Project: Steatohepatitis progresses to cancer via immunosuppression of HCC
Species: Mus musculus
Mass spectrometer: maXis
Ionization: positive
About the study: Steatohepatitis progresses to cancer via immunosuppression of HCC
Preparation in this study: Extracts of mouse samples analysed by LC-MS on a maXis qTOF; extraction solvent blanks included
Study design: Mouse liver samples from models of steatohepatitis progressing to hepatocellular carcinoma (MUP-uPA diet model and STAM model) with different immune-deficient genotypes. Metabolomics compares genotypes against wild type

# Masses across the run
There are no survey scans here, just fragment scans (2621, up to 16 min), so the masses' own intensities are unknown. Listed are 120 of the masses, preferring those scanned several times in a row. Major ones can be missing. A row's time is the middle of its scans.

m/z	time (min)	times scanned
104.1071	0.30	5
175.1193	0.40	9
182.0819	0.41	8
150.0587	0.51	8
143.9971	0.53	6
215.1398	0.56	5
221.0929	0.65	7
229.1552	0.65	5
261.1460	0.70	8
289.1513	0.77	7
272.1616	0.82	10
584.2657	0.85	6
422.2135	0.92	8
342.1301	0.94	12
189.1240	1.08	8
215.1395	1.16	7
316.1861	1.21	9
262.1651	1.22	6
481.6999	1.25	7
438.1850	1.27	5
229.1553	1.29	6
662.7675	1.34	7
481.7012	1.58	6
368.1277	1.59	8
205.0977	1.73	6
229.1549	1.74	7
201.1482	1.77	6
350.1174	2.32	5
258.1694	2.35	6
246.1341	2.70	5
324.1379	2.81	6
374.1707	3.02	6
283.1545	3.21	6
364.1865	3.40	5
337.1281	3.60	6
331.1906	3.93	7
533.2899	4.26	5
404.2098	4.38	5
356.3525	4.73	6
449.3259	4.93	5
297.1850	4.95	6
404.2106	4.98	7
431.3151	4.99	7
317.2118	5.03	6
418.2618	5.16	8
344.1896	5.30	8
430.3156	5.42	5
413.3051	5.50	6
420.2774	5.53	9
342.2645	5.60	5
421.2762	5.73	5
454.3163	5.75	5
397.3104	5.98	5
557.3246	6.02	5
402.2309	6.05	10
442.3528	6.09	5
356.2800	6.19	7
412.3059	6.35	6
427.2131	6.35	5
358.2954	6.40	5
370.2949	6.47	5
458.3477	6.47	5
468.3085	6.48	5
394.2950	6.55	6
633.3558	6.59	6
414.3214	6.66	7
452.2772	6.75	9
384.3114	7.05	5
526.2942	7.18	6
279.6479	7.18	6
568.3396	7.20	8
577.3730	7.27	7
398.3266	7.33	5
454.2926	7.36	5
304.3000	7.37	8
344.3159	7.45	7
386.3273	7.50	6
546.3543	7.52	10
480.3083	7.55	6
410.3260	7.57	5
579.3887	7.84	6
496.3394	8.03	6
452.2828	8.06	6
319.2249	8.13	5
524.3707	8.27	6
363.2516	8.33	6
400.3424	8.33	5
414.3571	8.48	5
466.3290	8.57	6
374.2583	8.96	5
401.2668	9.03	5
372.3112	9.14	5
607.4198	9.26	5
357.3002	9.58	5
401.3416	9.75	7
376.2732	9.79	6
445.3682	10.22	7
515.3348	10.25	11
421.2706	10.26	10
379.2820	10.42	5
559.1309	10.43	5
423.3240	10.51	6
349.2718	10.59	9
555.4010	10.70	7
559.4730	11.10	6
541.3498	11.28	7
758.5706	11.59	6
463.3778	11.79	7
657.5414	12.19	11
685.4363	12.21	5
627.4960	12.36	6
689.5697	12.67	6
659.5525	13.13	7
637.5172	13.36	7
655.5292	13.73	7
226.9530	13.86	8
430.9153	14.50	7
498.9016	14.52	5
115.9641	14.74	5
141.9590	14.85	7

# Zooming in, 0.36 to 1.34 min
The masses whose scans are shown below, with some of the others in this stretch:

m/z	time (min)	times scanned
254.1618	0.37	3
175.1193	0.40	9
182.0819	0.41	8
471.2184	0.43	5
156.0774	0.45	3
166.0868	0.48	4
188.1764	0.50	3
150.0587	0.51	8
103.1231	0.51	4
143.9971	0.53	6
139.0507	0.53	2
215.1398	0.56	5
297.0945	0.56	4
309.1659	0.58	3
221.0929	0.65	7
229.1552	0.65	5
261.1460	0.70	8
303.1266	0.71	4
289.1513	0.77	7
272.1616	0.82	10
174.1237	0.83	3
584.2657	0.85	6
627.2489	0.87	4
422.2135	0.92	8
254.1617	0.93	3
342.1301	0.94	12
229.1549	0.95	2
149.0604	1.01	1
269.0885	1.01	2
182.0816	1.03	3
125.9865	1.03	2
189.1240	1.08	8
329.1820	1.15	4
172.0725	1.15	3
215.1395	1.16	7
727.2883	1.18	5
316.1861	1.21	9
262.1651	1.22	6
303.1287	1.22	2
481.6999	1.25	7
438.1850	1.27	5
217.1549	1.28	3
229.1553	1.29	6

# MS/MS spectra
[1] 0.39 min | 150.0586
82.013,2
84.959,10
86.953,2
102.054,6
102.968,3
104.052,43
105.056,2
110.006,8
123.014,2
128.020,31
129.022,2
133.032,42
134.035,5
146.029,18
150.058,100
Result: [M+H]+ of C5H11NO2S: Methionine, CSCCC(N)C(=O)O. Estimated probability 0.91. Likely class: Carboxylic acids and derivatives.
Chance of each structure for C5H11NO2S [M+H]+:
  Methionine, CSCCC(N)C(=O)O (91%)
  not listed (9%)
Peaks:
  m/z 102.054 C4H8NO2+
  m/z 104.052 C4H10NS+
  m/z 133.032 C5H9O2S+
  m/z 150.058 precursor

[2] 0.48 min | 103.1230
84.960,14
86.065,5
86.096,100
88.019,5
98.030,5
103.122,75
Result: Likely formula C5H14N2 ([M+H]+, ion C5H15N2+). Estimated probability 0.99.
Chance of each structure for C5H14N2 [M+H]+:
  Cadaverine, NCCCCCN (37%)
  Dimethylaminopropylamine, CN(C)CCCN (5%)
  not listed (58%)
Peaks:
  m/z 86.096 C5H12N+
  m/z 103.122 precursor

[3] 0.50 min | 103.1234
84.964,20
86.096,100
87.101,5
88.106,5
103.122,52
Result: Likely formula C5H14N2 ([M+H]+, ion C5H15N2+). Estimated probability 0.98.
Chance of each structure for C5H14N2 [M+H]+:
  Cadaverine, NCCCCCN (32%)
  Dimethylaminopropylamine, CN(C)CCCN (6%)
  not listed (62%)
Peaks:
  m/z 86.096 C5H12N+
  m/z 103.122 precursor

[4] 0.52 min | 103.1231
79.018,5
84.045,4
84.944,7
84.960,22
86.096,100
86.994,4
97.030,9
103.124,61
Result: Likely formula C5H14N2 ([M+H]+, ion C5H15N2+). Estimated probability 0.96.
Chance of each structure for C5H14N2 [M+H]+:
  Cadaverine, NCCCCCN (31%)
  Dimethylaminopropylamine, CN(C)CCCN (6%)
  not listed (63%)
Peaks:
  m/z 86.096 C5H12N+
  m/z 103.124 precursor

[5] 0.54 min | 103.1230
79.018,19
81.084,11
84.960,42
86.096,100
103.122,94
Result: Likely formula C5H14N2 ([M+H]+, ion C5H15N2+). Estimated probability 0.98. Likely class: Organonitrogen compounds.
Chance of each structure for C5H14N2 [M+H]+:
  Cadaverine, NCCCCCN (37%)
  Dimethylaminopropylamine, CN(C)CCCN (4%)
  not listed (59%)
Peaks:
  m/z 86.096 C5H12N+
  m/z 103.122 precursor

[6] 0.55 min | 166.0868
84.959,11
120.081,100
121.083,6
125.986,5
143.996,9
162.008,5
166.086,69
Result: [M+H]+ of C9H11NO2: Phenylalanine, NC(Cc1ccccc1)C(=O)O. Estimated probability 0.90. Likely class: Carboxylic acids and derivatives.
Chance of each structure for C9H11NO2 [M+H]+:
  Phenylalanine, NC(Cc1ccccc1)C(=O)O (90%)
  not listed (10%)
Peaks:
  m/z 120.081 C8H10N+ phenylalanine immonium
  m/z 166.086 precursor

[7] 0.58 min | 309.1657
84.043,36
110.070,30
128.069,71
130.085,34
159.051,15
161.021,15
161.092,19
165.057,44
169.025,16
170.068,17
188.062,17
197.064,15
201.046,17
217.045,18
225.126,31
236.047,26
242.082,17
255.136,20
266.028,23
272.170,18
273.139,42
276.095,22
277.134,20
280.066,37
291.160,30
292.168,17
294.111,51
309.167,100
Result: Tentatively fructosyl-lysine, NC(CCCCNCC(=O)C(O)C(O)C(O)CO)C(=O)O (C12H24N2O7, [M+H]+). Some main peaks are unassigned, so the spectrum may be mixed.

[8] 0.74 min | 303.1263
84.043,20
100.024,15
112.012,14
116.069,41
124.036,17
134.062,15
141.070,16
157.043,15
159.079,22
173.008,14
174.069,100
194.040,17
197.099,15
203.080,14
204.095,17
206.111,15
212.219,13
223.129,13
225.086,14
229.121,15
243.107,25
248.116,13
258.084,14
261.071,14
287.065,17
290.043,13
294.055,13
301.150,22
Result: Losses from the precursor: C2H4O2 to 243.107. Low-mass fragments fit 116.069 C5H10NO2+. Formula candidates: C15H19N4OS+, score 0.14.

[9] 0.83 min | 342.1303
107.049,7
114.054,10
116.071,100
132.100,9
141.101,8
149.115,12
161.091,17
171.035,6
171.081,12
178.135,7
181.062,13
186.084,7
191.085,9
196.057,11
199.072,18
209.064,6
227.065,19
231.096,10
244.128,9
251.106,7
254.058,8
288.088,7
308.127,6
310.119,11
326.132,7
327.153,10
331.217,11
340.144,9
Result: Tentative composition C14H20N3O7+. This scan alone may not settle the call. Estimated probability 0.71.
Peaks:
  m/z 107.049 C7H7O+
  m/z 114.054 C5H8NO2+
  m/z 116.071 C5H10NO2+
  m/z 141.101 C7H13N2O+
  m/z 161.091 C6H13N2O3+
  m/z 171.081 C12H11O+
  m/z 181.062 C8H9N2O3+
  m/z 196.057 C4H10N3O6+
  m/z 199.072 C8H11N2O4+
  m/z 209.064 C7H13O7+
  m/z 227.065 C9H11N2O5+
  m/z 231.096 C9H15N2O5+
  m/z 244.128 C10H18N3O4+
  m/z 254.058 C13H8N3O3+

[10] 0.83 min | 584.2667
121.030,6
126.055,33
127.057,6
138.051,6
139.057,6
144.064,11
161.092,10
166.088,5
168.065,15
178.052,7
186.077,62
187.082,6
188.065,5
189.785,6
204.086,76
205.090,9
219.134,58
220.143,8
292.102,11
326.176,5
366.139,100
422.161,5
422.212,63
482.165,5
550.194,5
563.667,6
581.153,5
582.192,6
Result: Likely formula C23H41N3O14 ([M+H]+, ion C23H42N3O14+). This scan alone may not settle the call. Estimated probability 0.91.
Peaks:
  m/z 126.055 C6H8NO2+
  m/z 144.064 C6H10NO3+
  m/z 161.092 C6H13N2O3+
  m/z 166.088 C9H12NO2+
  m/z 168.065 C8H10NO3+
  m/z 186.077 C8H12NO4+
  m/z 188.065 C6H10N3O4+
  m/z 204.086 C8H14NO5+
  m/z 219.134 C9H19N2O4+
  m/z 220.143 C12H18N3O+
  m/z 292.102 C11H18NO8+
  m/z 326.176 C20H24NO3+
  m/z 422.212 C17H32N3O9+
  m/z 482.165 C17H28N3O13+

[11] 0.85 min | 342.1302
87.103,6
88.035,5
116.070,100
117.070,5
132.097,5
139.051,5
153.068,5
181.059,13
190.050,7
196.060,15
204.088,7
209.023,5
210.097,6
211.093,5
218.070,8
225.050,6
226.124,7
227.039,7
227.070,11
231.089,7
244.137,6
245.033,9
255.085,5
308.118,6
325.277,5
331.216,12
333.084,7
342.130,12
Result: Likely formula C14H19N3O7 ([M+H]+, ion C14H20N3O7+). This scan alone may not settle the call. Estimated probability 0.71.
Peaks:
  m/z 116.070 C5H10NO2+
  m/z 117.070 C9H9+
  m/z 139.051 C6H7N2O2+
  m/z 181.059 C8H9N2O3+
  m/z 190.050 C10H8NO3+
  m/z 196.060 C9H10NO4+
  m/z 204.088 C8H14NO5+
  m/z 210.097 C7H16NO6+
  m/z 211.093 C6H15N2O6+
  m/z 225.050 C9H9N2O5+
  m/z 255.085 C12H15O6+
  m/z 342.130 precursor

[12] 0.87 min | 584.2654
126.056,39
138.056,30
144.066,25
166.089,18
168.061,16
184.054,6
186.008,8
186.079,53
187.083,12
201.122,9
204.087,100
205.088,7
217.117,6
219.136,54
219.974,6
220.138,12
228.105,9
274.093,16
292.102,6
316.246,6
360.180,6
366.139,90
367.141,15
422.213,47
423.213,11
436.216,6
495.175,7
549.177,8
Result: Likely formula C23H41N3O14 ([M+H]+, ion C23H42N3O14+). Estimated probability 0.92.
Peaks:
  m/z 126.056 C6H8NO2+
  m/z 138.056 C7H8NO2+
  m/z 144.066 C6H10NO3+
  m/z 168.061 C3H10N3O5+
  m/z 201.122 C9H17N2O3+
  m/z 204.087 C8H14NO5+
  m/z 217.117 C9H17N2O4+
  m/z 228.105 C7H18NO7+
  m/z 274.093 C11H16NO7+
  m/z 292.102 C11H18NO8+
  m/z 316.246 C17H34NO4+
  m/z 366.139 C14H24NO10+
  m/z 422.213 C17H32N3O9+
  m/z 423.213 C21H31N2O7+
  m/z 495.175 C20H31O14+

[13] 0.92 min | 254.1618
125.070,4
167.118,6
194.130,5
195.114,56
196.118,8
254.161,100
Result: Likely formula C11H19N5O2 ([M+H]+, ion C11H20N5O2+). Estimated probability 0.93.
Chance of each structure for C11H19N5O2 [M+H]+:
  Verpacamide A, NC(N)=NCCCC1NC(=O)C2CCCN2C1=O (59%)
  not listed (41%)
Peaks:
  m/z 125.070 C6H9N2O+
  m/z 167.118 C9H15N2O+
  m/z 194.130 C10H16N3O+
  m/z 195.114 C10H15N2O2+
  m/z 254.161 precursor

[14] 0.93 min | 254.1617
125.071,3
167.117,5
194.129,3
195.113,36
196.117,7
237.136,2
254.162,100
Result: Likely formula C11H19N5O2 ([M+H]+, ion C11H20N5O2+). Estimated probability 0.95. Likely class: Carboxylic acids and derivatives.
Chance of each structure for C11H19N5O2 [M+H]+:
  Verpacamide A, NC(N)=NCCCC1NC(=O)C2CCCN2C1=O (51%)
  not listed (49%)
Peaks:
  m/z 125.071 C6H9N2O+
  m/z 167.117 C9H15N2O+
  m/z 194.129 C10H16N3O+
  m/z 195.113 C10H15N2O2+
  m/z 237.136 C11H17N4O2+
  m/z 254.162 precursor

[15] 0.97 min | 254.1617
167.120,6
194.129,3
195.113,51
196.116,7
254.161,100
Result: Likely formula C11H19N5O2 ([M+H]+, ion C11H20N5O2+). Estimated probability 0.93.
Chance of each structure for C11H19N5O2 [M+H]+:
  Verpacamide A, NC(N)=NCCCC1NC(=O)C2CCCN2C1=O (59%)
  not listed (41%)
Peaks:
  m/z 194.129 C10H16N3O+
  m/z 195.113 C10H15N2O2+
  m/z 254.161 precursor

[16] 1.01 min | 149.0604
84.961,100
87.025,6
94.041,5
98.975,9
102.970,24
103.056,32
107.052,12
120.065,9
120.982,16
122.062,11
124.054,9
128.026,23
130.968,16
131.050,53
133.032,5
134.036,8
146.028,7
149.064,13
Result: Composition C9H9O2+; not identified further. This scan alone may not settle the call. Some main peaks are unassigned, so the spectrum may be mixed.

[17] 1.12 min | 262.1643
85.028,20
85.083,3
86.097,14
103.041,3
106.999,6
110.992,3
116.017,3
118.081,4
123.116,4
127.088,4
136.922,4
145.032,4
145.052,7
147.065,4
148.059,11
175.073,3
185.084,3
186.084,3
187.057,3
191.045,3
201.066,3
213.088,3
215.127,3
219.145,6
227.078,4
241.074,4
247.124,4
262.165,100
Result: Level 3: CAR 5:0;O | C12H23NO5 | [M+H]+. The places of the oxygens and of any double bond are not determined.
Peaks:
  m/z 85.028 C4H5O2+
  m/z 86.097 C5H12N+
  m/z 106.999 C2H3O5+
  m/z 123.116 C9H15+
  m/z 147.065 C6H11O4+
  m/z 215.127 C11H19O4+
  m/z 262.165 precursor

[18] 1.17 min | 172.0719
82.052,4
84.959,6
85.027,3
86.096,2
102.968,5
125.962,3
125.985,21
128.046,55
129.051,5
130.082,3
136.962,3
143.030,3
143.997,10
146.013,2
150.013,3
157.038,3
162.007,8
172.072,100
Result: [M+H]+ of C6H9N3O3: Metronidazole, Cc1ncc([N+](=O)[O-])n1CCO. Estimated probability 0.93.
Chance of each structure for C6H9N3O3 [M+H]+:
  Metronidazole, Cc1ncc([N+](=O)[O-])n1CCO (93%)
  not listed (7%)
Peaks:
  m/z 128.046 C4H6N3O2+
  m/z 172.072 precursor

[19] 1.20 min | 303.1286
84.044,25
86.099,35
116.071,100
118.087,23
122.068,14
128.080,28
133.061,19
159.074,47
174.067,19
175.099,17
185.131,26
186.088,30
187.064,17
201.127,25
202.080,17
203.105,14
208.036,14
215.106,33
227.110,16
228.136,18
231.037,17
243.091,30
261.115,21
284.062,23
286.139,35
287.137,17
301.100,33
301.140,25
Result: Low-mass fragments fit 118.087 C5H12NO2+, 116.071 C5H10NO2+.

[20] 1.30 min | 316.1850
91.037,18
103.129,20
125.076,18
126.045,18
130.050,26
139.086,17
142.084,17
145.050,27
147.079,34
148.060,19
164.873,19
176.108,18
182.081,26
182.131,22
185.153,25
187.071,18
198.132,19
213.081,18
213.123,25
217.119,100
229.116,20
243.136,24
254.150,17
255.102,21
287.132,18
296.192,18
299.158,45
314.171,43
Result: Tentative composition C14H26N3O5+. This spectrum alone may not be enough to confirm it. Estimated probability 0.65.
Peaks:
  m/z 130.050 C5H8NO3+
  m/z 139.086 C7H11N2O+
  m/z 142.084 C7H12NO2+
  m/z 145.050 C6H9O4+
  m/z 148.060 C5H10NO4+
  m/z 176.108 C11H14NO+
  m/z 182.081 C9H12NO3+
  m/z 185.153 C11H21O2+
  m/z 187.071 C7H11N2O4+
  m/z 213.123 C10H17N2O3+
  m/z 217.119 C9H17N2O4+
  m/z 229.116 C10H17N2O4+
  m/z 254.150 C12H20N3O3+
  m/z 299.158 C14H23N2O5+

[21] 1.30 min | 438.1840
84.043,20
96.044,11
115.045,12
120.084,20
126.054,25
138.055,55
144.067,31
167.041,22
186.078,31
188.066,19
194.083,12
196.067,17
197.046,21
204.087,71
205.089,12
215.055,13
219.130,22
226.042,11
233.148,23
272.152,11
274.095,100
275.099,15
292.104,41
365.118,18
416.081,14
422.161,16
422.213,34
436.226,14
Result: Formula candidates: C24H28N3O3S+, score 0.13.

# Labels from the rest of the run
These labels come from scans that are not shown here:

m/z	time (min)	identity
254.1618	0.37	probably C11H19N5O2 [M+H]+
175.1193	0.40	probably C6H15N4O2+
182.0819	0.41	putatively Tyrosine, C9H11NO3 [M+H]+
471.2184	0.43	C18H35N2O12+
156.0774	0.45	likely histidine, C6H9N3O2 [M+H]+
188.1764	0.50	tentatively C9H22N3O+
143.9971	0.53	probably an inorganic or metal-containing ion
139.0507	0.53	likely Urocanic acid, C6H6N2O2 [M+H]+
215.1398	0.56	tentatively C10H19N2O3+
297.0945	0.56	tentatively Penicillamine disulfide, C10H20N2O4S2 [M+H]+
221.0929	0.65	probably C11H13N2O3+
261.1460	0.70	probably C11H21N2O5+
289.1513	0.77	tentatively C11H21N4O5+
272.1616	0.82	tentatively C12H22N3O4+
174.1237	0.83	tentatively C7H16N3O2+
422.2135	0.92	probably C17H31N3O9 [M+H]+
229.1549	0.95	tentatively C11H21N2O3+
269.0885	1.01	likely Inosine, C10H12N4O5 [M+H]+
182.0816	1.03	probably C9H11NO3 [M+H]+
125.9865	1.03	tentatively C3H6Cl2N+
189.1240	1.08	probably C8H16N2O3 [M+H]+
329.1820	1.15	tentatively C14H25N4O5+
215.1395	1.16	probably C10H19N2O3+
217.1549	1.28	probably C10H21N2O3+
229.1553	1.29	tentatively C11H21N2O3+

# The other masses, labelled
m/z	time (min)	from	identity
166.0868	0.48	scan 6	Phenylalanine, C9H11NO2 [M+H]+
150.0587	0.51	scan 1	Methionine, C5H11NO2S [M+H]+
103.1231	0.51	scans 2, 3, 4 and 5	probably C5H14N2 [M+H]+
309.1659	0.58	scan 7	tentatively fructosyl-lysine, C12H24N2O7 [M+H]+ (the spectrum may be mixed)
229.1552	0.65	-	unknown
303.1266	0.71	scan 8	unknown
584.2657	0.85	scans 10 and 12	probably C23H41N3O14 [M+H]+
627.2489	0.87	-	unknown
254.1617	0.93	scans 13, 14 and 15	probably C11H19N5O2 [M+H]+
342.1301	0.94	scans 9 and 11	probably C14H19N3O7 [M+H]+
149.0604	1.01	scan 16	probably C9H9O2+ (the spectrum may be mixed)
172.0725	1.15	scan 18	Metronidazole, C6H9N3O3 [M+H]+
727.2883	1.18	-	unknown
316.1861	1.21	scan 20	tentatively C14H26N3O5+
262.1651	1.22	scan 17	CAR 5:0;O, C12H23NO5 [M+H]+
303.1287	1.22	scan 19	unknown
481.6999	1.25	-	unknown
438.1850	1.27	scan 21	unknown